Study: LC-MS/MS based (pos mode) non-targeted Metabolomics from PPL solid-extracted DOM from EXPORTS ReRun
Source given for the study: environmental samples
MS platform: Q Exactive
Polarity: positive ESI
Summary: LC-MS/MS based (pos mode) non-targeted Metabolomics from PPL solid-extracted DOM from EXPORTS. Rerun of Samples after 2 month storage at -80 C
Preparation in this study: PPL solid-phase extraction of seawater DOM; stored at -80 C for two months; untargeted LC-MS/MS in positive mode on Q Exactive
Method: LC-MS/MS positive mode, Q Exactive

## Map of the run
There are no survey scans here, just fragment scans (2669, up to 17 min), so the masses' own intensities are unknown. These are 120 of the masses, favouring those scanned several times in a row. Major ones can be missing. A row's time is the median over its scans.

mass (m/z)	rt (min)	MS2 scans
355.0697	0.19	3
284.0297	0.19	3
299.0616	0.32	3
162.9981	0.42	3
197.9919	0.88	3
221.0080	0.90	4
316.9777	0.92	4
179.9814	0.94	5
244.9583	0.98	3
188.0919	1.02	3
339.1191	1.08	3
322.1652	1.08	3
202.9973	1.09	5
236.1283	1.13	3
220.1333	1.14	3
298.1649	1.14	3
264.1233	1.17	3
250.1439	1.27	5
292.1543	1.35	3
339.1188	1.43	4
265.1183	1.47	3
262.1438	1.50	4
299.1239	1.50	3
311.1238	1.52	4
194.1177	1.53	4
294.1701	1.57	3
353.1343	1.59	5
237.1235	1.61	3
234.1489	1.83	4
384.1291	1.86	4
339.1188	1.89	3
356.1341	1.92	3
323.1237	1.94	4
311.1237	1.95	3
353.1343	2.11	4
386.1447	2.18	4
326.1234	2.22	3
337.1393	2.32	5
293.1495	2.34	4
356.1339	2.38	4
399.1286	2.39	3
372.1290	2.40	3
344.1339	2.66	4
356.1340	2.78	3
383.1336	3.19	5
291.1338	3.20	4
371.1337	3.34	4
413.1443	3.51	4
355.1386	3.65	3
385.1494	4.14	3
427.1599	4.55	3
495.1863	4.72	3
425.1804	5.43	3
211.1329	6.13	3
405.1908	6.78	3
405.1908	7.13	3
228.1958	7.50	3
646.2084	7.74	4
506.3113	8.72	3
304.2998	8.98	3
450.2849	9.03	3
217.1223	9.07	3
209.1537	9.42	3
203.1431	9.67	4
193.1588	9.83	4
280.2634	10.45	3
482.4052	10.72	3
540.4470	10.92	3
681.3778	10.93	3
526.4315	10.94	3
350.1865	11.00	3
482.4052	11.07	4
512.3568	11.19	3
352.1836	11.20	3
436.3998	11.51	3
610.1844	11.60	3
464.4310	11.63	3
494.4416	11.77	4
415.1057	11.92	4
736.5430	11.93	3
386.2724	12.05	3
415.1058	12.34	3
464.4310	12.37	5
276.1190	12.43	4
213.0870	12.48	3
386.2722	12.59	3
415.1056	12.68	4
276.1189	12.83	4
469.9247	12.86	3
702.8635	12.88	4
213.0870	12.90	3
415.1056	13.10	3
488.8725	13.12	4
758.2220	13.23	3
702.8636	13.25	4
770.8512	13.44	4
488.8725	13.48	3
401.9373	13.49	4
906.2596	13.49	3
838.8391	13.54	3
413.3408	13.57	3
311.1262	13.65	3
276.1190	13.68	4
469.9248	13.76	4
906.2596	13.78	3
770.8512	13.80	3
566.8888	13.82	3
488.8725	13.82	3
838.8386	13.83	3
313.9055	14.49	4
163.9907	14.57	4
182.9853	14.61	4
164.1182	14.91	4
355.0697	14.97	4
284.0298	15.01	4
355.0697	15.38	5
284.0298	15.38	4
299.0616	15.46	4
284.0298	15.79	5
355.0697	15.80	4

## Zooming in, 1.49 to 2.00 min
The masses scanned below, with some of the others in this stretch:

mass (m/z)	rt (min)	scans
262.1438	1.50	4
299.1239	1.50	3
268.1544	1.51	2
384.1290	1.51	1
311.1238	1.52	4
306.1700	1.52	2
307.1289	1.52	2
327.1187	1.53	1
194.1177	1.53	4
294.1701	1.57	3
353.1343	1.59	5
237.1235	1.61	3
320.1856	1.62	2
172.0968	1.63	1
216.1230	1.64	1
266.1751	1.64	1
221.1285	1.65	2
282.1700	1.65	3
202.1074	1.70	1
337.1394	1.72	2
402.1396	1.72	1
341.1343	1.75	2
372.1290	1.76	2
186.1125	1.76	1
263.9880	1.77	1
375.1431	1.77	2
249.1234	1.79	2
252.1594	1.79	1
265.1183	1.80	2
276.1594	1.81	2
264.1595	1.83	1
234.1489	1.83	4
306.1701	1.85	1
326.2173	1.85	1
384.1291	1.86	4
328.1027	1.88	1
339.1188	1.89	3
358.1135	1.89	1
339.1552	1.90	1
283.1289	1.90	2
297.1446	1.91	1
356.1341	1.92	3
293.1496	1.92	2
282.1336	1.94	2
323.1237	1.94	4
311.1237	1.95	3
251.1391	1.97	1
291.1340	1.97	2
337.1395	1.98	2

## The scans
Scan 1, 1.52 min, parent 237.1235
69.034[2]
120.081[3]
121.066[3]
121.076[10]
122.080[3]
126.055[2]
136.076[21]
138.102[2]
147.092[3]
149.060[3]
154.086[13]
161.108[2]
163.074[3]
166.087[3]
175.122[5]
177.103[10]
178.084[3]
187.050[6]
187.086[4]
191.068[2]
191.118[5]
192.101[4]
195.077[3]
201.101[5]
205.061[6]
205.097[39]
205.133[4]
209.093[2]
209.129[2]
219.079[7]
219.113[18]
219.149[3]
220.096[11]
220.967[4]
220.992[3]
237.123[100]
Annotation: Composition C12H17N2O3+; not identified further.
Annotated peaks: 69.034: C4H5O+; 120.081: C8H10N+; 121.076: C7H9N2+; 126.055: C6H8NO2+; 136.076: C8H10NO+; 147.092: C9H11N2+; 149.060: C9H9O2+; 154.086: C8H12NO2+; 161.108: C10H13N2+; 166.087: C9H12NO2+; 177.103: C10H13N2O+; 191.118: C11H15N2O+; 195.077: C9H11N2O3+; 205.097: C11H13N2O2+; 209.093: C10H13N2O3+; 209.129: C11H17N2O2+; 219.113: C12H15N2O2+; 220.096: C12H14NO3+; 237.123: precursor

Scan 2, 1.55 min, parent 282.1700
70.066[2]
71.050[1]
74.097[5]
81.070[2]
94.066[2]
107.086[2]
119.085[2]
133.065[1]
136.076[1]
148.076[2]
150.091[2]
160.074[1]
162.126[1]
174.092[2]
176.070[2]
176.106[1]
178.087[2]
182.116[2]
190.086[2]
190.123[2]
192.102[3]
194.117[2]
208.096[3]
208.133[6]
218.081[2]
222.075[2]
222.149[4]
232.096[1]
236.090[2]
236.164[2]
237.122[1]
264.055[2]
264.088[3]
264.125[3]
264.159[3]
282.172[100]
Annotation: Ion C15H24NO4+, likely [M+H]+ of C15H23NO4; structure open.
Annotated peaks: 70.066: C4H8N+; 71.050: C4H7O+; 74.097: C4H12N+; 81.070: C6H9+; 94.066: C6H8N+; 107.086: C8H11+; 119.085: C9H11+; 133.065: C9H9O+; 136.076: C8H10NO+; 148.076: C9H10NO+; 150.091: C9H12NO+; 178.087: C10H12NO2+; 190.123: C12H16NO+; 192.102: C11H14NO2+; 208.133: C12H18NO2+; 222.149: C13H20NO2+; 282.172: precursor
Structure candidates for C15H23NO4 [M+H]+, most likely first: ethyl 4-[bis(2-hydroxypropyl)amino]benzoate, CCOC(=O)c1ccc(N(CC(C)O)CC(C)O)cc1, p=18%; 11-azaartemisinin, CC1CCC2C(C)C(O)=NC3OC4(C)CCC1C32OO4, p=6%; CC1CCC2CC(=O)N(C)C3OC4(C)CCC1C23OO4, p=4%; none of these, p=72%

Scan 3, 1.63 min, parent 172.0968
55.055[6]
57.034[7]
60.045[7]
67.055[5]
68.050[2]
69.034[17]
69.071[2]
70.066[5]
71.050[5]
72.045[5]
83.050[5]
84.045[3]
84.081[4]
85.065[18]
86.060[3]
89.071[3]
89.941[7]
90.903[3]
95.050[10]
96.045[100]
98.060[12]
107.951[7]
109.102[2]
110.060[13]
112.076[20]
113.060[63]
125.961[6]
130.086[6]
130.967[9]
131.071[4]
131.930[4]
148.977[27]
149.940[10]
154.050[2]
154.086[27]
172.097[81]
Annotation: Composition C8H14NO3+; not identified further.
Annotated peaks: 55.055: C4H7+; 57.034: C3H5O+; 60.045: C2H6NO+; 67.055: C5H7+; 69.034: C4H5O+; 70.066: C4H8N+; 71.050: C4H7O+; 72.045: C3H6NO+; 83.050: C5H7O+; 85.065: C5H9O+; 95.050: C6H7O+; 96.045: C5H6NO+; 98.060: C5H8NO+; 110.060: C6H8NO+; 112.076: C6H10NO+; 113.060: C6H9O2+; 130.086: C6H12NO2+; 131.071: C6H11O3+; 154.086: C8H12NO2+; 172.097: precursor

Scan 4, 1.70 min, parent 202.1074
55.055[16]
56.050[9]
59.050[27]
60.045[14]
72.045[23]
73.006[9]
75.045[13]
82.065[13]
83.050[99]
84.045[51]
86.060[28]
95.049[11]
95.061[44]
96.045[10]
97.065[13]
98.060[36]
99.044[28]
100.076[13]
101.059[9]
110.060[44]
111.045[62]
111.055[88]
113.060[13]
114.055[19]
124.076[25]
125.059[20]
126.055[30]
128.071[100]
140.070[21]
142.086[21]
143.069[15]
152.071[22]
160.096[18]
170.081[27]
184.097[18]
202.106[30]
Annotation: Composition C9H16NO4+; not identified further.
Annotated peaks: 55.055: C4H7+; 56.050: C3H6N+; 59.050: C3H7O+; 60.045: C2H6NO+; 72.045: C3H6NO+; 75.045: C3H7O2+; 82.065: C5H8N+; 83.050: C5H7O+; 84.045: C4H6NO+; 86.060: C4H8NO+; 95.049: C6H7O+; 96.045: C5H6NO+; 98.060: C5H8NO+; 99.044: C5H7O2+; 100.076: C5H10NO+; 101.059: C5H9O2+; 110.060: C6H8NO+; 111.045: C6H7O2+; 114.055: C5H8NO2+; 124.076: C7H10NO+; 125.059: C7H9O2+; 126.055: C6H8NO2+; 128.071: C6H10NO2+; 140.070: C7H10NO2+; 142.086: C7H12NO2+; 152.071: C8H10NO2+; 160.096: C7H14NO3+; 170.081: C8H12NO3+; 184.097: C9H14NO3+; 202.106: precursor

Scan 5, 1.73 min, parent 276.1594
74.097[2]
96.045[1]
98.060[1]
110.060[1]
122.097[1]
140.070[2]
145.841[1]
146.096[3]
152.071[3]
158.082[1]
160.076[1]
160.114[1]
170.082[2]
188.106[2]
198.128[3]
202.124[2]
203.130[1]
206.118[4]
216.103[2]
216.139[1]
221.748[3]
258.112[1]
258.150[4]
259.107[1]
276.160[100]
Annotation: Composition C16H22NO3+; not identified further.
Annotated peaks: 74.097: C4H12N+; 96.045: C5H6NO+; 98.060: C5H8NO+; 110.060: C6H8NO+; 122.097: C8H12N+; 140.070: C7H10NO2+; 146.096: C10H12N+; 152.071: C8H10NO2+; 158.082: C7H12NO3+; 160.076: C10H10NO+; 170.082: C8H12NO3+; 188.106: C12H14NO+; 198.128: C14H16N+; 202.124: C13H16NO+; 203.130: C13H17NO+•; 206.118: C12H16NO2+; 216.103: C13H14NO2+; 216.139: C14H18NO+; 258.150: C16H20NO2+; 276.160: precursor

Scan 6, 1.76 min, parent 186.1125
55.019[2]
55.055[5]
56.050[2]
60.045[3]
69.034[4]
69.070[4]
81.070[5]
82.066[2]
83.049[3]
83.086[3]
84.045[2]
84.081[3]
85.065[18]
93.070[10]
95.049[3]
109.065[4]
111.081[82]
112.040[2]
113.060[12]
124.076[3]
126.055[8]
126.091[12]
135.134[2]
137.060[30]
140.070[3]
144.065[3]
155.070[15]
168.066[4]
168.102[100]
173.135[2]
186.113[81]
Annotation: Composition C9H16NO3+; not identified further.
Annotated peaks: 55.055: C4H7+; 69.070: C5H9+; 81.070: C6H9+; 85.065: C5H9O+; 93.070: C7H9+; 111.081: C7H11O+; 113.060: C6H9O2+; 126.055: C6H8NO2+; 126.091: C7H12NO+; 137.060: C8H9O2+; 155.070: C8H11O3+; 168.102: C9H14NO2+; 186.113: precursor

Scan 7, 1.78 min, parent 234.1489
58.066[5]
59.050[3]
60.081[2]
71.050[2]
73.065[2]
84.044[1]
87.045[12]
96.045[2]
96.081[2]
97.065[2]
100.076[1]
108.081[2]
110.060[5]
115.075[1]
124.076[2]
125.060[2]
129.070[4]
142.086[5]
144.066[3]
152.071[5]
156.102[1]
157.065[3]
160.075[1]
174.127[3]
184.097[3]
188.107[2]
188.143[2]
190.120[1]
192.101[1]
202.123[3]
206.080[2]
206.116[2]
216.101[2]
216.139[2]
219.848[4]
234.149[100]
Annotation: Composition C14H20NO2+; not identified further.
Annotated peaks: 58.066: C3H8N+; 59.050: C3H7O+; 60.081: C3H10N+; 71.050: C4H7O+; 73.065: C4H9O+; 84.044: C4H6NO+; 87.045: C4H7O2+; 96.045: C5H6NO+; 96.081: C6H10N+; 97.065: C6H9O+; 100.076: C5H10NO+; 108.081: C7H10N+; 110.060: C6H8NO+; 115.075: C6H11O2+; 124.076: C7H10NO+; 125.060: C7H9O2+; 129.070: C10H9+; 142.086: C7H12NO2+; 152.071: C8H10NO2+; 156.102: C8H14NO2+; 157.065: C11H9O+; 188.107: C12H14NO+; 188.143: C13H18N+; 202.123: C13H16NO+; 216.139: C14H18NO+; 234.149: precursor

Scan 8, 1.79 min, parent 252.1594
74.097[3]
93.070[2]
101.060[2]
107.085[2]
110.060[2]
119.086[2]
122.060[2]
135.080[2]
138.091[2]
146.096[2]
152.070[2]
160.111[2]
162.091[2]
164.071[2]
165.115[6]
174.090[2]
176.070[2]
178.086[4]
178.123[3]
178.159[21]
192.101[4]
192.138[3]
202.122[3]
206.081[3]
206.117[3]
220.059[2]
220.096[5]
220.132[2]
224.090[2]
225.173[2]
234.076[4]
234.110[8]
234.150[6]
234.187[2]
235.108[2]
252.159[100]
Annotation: Best ion formula, uncertain: C14H22NO3+.
Annotated peaks: 74.097: C4H12N+; 93.070: C7H9+; 101.060: C5H9O2+; 107.085: C8H11+; 110.060: C6H8NO+; 119.086: C9H11+; 122.060: C7H8NO+; 135.080: C9H11O+; 138.091: C8H12NO+; 146.096: C10H12N+; 152.070: C8H10NO2+; 164.071: C9H10NO2+; 165.115: C10H15NO+•; 178.086: C10H12NO2+; 178.123: C11H16NO+; 178.159: C12H20N+; 192.101: C11H14NO2+; 192.138: C12H18NO+; 234.150: C14H20NO2+; 252.159: precursor

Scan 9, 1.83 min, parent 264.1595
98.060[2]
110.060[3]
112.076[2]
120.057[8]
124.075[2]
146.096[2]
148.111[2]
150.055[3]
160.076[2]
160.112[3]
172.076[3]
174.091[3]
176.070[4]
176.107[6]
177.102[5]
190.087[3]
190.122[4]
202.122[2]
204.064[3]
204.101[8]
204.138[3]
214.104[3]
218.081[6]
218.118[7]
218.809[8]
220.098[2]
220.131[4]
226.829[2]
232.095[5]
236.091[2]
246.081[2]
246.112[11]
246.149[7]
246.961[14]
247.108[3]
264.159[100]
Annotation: Ion C15H22NO3+, likely [M+H]+ of C15H21NO3; structure open.

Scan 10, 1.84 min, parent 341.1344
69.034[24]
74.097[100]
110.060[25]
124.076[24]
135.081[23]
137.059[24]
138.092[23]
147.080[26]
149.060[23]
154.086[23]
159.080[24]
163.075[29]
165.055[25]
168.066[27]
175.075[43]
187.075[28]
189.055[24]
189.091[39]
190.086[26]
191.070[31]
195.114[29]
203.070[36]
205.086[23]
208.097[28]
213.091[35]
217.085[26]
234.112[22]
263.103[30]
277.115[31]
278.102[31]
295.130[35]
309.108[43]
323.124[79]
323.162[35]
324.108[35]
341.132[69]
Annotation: Composition C15H21N2O7+; not identified further.
Annotated peaks: 69.034: C4H5O+; 74.097: C4H12N+; 110.060: C6H8NO+; 124.076: C7H10NO+; 135.081: C9H11O+; 137.059: C8H9O2+; 138.092: C8H12NO+; 147.080: C10H11O+; 149.060: C9H9O2+; 154.086: C8H12NO2+; 159.080: C11H11O+; 163.075: C10H11O2+; 165.055: C9H9O3+; 168.066: C8H10NO3+; 175.075: C11H11O2+; 189.055: C11H9O3+; 189.091: C12H13O2+; 190.086: C11H12NO2+; 191.070: C11H11O3+; 195.114: C10H15N2O2+; 203.070: C12H11O3+; 205.086: C12H13O3+; 208.097: C11H14NO3+; 213.091: C14H13O2+; 234.112: C13H16NO3+; 263.103: C13H15N2O4+; 295.130: C14H19N2O5+; 309.108: C14H17N2O6+; 323.124: C15H19N2O6+; 324.108: C15H18NO7+; 341.132: precursor

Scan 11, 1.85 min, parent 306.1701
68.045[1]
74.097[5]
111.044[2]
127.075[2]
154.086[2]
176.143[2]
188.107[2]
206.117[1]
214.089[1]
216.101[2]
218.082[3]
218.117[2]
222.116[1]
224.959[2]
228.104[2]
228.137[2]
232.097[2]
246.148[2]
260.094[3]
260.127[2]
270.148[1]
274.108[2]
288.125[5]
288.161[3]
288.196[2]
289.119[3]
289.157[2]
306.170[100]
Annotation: Ion C17H24NO4+, likely [M+H]+ of C17H23NO4; structure open.

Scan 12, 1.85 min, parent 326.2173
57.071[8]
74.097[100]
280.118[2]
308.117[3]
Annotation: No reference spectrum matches. Formula candidates: C14H32NO7+, score 0.40. Fragments with one fitting formula: 74.097 C4H12N+.

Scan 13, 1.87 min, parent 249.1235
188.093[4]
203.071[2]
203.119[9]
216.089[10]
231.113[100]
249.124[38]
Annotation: Composition C13H17N2O3+; not identified further.
Annotated peaks: 203.119: C12H15N2O+; 216.089: C12H12N2O2+•; 231.113: C13H15N2O2+; 249.124: precursor

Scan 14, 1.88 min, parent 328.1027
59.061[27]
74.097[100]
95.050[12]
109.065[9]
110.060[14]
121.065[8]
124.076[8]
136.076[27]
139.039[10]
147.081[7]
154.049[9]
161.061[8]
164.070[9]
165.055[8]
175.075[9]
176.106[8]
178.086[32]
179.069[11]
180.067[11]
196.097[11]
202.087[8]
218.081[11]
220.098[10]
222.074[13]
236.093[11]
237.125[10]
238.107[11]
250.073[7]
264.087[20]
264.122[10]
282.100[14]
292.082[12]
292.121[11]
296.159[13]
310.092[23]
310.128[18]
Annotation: Ion C14H18NO8+, likely [M+H]+ of C14H17NO8; structure open.
Annotated peaks: 74.097: C4H12N+; 95.050: C6H7O+; 109.065: C7H9O+; 110.060: C6H8NO+; 121.065: C8H9O+; 124.076: C7H10NO+; 136.076: C8H10NO+; 139.039: C7H7O3+; 147.081: C10H11O+; 154.049: C7H8NO3+; 161.061: C10H9O2+; 165.055: C9H9O3+; 175.075: C11H11O2+; 178.086: C10H12NO2+; 180.067: C9H10NO3+; 196.097: C10H14NO3+; 202.087: C12H12NO2+; 218.081: C12H12NO3+; 220.098: C12H14NO3+; 236.093: C12H14NO4+; 238.107: C12H16NO4+; 264.087: C13H14NO5+; 292.082: C14H14NO6+; 310.092: C14H16NO7+
Structure candidates for C14H17NO8 [M+H]+, most likely first: O=C(O)CC(O)C(NC(Cc1ccc(O)cc1)C(=O)O)C(=O)O (in silico), p=11%; Acetaminophen glucuronide, CC(=O)Nc1ccc(OC2OC(C(=O)O)C(O)C(O)C2O)cc1, p=6%; O=C(O)CC(O)(CC(=O)NCCc1ccc(O)c(O)c1)C(=O)O, p=5%; none of these, p=78%

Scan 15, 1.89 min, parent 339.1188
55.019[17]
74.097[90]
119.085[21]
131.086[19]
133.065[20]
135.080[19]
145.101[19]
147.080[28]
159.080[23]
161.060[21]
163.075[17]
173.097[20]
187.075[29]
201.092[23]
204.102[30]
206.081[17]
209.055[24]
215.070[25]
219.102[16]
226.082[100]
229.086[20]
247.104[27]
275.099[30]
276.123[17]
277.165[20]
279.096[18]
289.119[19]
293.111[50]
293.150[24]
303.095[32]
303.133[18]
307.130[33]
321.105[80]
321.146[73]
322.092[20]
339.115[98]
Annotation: Best ion formula, uncertain: C15H19N2O7+. This scan alone may not settle the call.

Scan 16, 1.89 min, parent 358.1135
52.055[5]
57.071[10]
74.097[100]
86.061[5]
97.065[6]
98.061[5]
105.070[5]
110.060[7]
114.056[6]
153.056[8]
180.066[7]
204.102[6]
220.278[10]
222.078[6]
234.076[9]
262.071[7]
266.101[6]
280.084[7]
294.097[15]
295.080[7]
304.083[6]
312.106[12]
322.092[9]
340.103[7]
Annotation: Composition C15H20NO9+; not identified further.
Annotated peaks: 57.071: C4H9+; 74.097: C4H12N+; 86.061: C4H8NO+; 97.065: C6H9O+; 98.061: C5H8NO+; 105.070: C8H9+; 110.060: C6H8NO+; 114.056: C5H8NO2+; 153.056: C8H9O3+; 180.066: C9H10NO3+; 204.102: C12H14NO2+; 234.076: C12H12NO4+; 262.071: C13H12NO5+; 304.083: C15H14NO6+; 340.103: C15H18NO8+

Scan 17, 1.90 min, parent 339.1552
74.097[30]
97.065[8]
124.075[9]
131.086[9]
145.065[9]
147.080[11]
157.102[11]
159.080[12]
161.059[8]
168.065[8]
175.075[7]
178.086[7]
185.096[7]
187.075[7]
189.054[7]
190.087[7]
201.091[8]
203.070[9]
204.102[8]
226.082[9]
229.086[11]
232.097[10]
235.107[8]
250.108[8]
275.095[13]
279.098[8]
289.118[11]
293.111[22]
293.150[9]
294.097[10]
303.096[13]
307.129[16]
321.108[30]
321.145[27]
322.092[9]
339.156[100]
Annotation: Best ion formula, uncertain: C16H23N2O6+.
Annotated peaks: 74.097: C4H12N+; 97.065: C6H9O+; 124.075: C7H10NO+; 131.086: C10H11+; 145.065: C10H9O+; 147.080: C10H11O+; 157.102: C12H13+; 159.080: C11H11O+; 161.059: C10H9O2+; 168.065: C8H10NO3+; 175.075: C11H11O2+; 178.086: C10H12NO2+; 185.096: C13H13O+; 187.075: C12H11O2+; 189.054: C11H9O3+; 190.087: C11H12NO2+; 201.091: C13H13O2+; 204.102: C12H14NO2+; 229.086: C14H13O3+; 232.097: C13H14NO3+; 250.108: C13H16NO4+; 279.098: C13H15N2O5+; 293.150: C15H21N2O4+; 294.097: C14H16NO6+; 307.129: C15H19N2O5+; 321.145: C16H21N2O5+; 339.156: precursor

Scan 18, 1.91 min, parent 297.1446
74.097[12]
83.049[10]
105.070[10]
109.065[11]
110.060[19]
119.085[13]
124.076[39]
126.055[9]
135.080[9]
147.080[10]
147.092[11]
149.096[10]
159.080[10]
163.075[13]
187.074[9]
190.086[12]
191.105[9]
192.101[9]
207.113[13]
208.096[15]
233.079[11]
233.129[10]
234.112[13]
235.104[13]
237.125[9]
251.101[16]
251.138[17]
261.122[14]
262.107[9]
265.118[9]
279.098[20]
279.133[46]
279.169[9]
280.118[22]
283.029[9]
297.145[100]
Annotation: Composition C14H21N2O5+; not identified further.
Annotated peaks: 74.097: C4H12N+; 83.049: C5H7O+; 105.070: C8H9+; 109.065: C7H9O+; 110.060: C6H8NO+; 119.085: C9H11+; 124.076: C7H10NO+; 126.055: C6H8NO2+; 135.080: C9H11O+; 147.080: C10H11O+; 147.092: C9H11N2+; 149.096: C10H13O+; 159.080: C11H11O+; 163.075: C10H11O2+; 190.086: C11H12NO2+; 192.101: C11H14NO2+; 207.113: C11H15N2O2+; 233.129: C13H17N2O2+; 234.112: C13H16NO3+; 237.125: C12H17N2O3+; 262.107: C14H16NO4+; 265.118: C13H17N2O4+; 297.145: precursor

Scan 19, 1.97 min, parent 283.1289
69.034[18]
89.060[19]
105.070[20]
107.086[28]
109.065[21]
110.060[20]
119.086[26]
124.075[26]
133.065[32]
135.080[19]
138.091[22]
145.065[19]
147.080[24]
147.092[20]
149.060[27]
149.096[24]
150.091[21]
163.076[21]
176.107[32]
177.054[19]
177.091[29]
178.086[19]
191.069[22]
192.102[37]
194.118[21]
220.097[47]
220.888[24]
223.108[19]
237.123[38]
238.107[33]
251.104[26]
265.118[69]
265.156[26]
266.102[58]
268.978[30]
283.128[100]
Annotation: Best ion formula, uncertain: C13H19N2O5+.
Annotated peaks: 69.034: C4H5O+; 89.060: C4H9O2+; 105.070: C8H9+; 107.086: C8H11+; 109.065: C7H9O+; 110.060: C6H8NO+; 119.086: C9H11+; 124.075: C7H10NO+; 133.065: C9H9O+; 135.080: C9H11O+; 138.091: C8H12NO+; 145.065: C10H9O+; 147.080: C10H11O+; 147.092: C9H11N2+; 149.060: C9H9O2+; 149.096: C10H13O+; 150.091: C9H12NO+; 163.076: C10H11O2+; 176.107: C11H14NO+; 177.054: C10H9O3+; 177.091: C11H13O2+; 178.086: C10H12NO2+; 192.102: C11H14NO2+; 194.118: C11H16NO2+; 220.097: C12H14NO3+; 223.108: C11H15N2O3+; 237.123: C12H17N2O3+; 238.107: C12H16NO4+; 251.104: C12H15N2O4+; 265.118: C13H17N2O4+; 283.128: precursor

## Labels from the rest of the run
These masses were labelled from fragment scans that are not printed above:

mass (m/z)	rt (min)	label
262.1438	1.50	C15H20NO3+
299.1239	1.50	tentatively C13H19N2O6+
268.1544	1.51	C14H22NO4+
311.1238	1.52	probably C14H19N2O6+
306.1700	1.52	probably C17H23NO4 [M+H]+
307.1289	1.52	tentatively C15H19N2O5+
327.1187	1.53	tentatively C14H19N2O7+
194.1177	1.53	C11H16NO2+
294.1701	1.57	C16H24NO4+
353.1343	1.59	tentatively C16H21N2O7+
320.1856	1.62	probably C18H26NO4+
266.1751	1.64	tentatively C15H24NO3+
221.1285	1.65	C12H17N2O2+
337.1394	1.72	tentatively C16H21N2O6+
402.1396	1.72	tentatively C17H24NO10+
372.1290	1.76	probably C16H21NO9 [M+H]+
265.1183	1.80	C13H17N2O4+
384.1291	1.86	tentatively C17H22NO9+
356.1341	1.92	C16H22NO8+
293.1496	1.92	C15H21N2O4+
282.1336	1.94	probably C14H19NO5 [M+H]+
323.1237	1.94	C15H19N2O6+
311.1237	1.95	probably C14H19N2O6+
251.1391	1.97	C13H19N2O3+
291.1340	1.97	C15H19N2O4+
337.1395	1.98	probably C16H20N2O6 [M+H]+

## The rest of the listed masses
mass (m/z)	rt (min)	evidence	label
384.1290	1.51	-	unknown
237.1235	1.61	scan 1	C12H17N2O3+
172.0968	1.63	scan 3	C8H14NO3+
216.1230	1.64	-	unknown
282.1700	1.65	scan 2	probably C15H23NO4 [M+H]+
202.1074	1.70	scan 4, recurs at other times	C9H16NO4+ (perhaps background, or a peak's tail)
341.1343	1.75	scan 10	C15H21N2O7+
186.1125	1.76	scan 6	C9H16NO3+
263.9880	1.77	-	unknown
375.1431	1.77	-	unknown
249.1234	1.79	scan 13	C13H17N2O3+
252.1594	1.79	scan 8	tentatively C14H22NO3+
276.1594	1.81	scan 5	C16H22NO3+
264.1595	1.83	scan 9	probably C15H21NO3 [M+H]+
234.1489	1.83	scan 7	C14H20NO2+
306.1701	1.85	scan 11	probably C17H23NO4 [M+H]+
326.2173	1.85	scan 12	unknown
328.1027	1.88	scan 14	probably C14H17NO8 [M+H]+
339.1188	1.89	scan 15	tentatively C15H19N2O7+
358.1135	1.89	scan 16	C15H20NO9+
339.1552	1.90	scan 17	tentatively C16H23N2O6+
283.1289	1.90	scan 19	tentatively C13H19N2O5+
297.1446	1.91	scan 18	C14H21N2O5+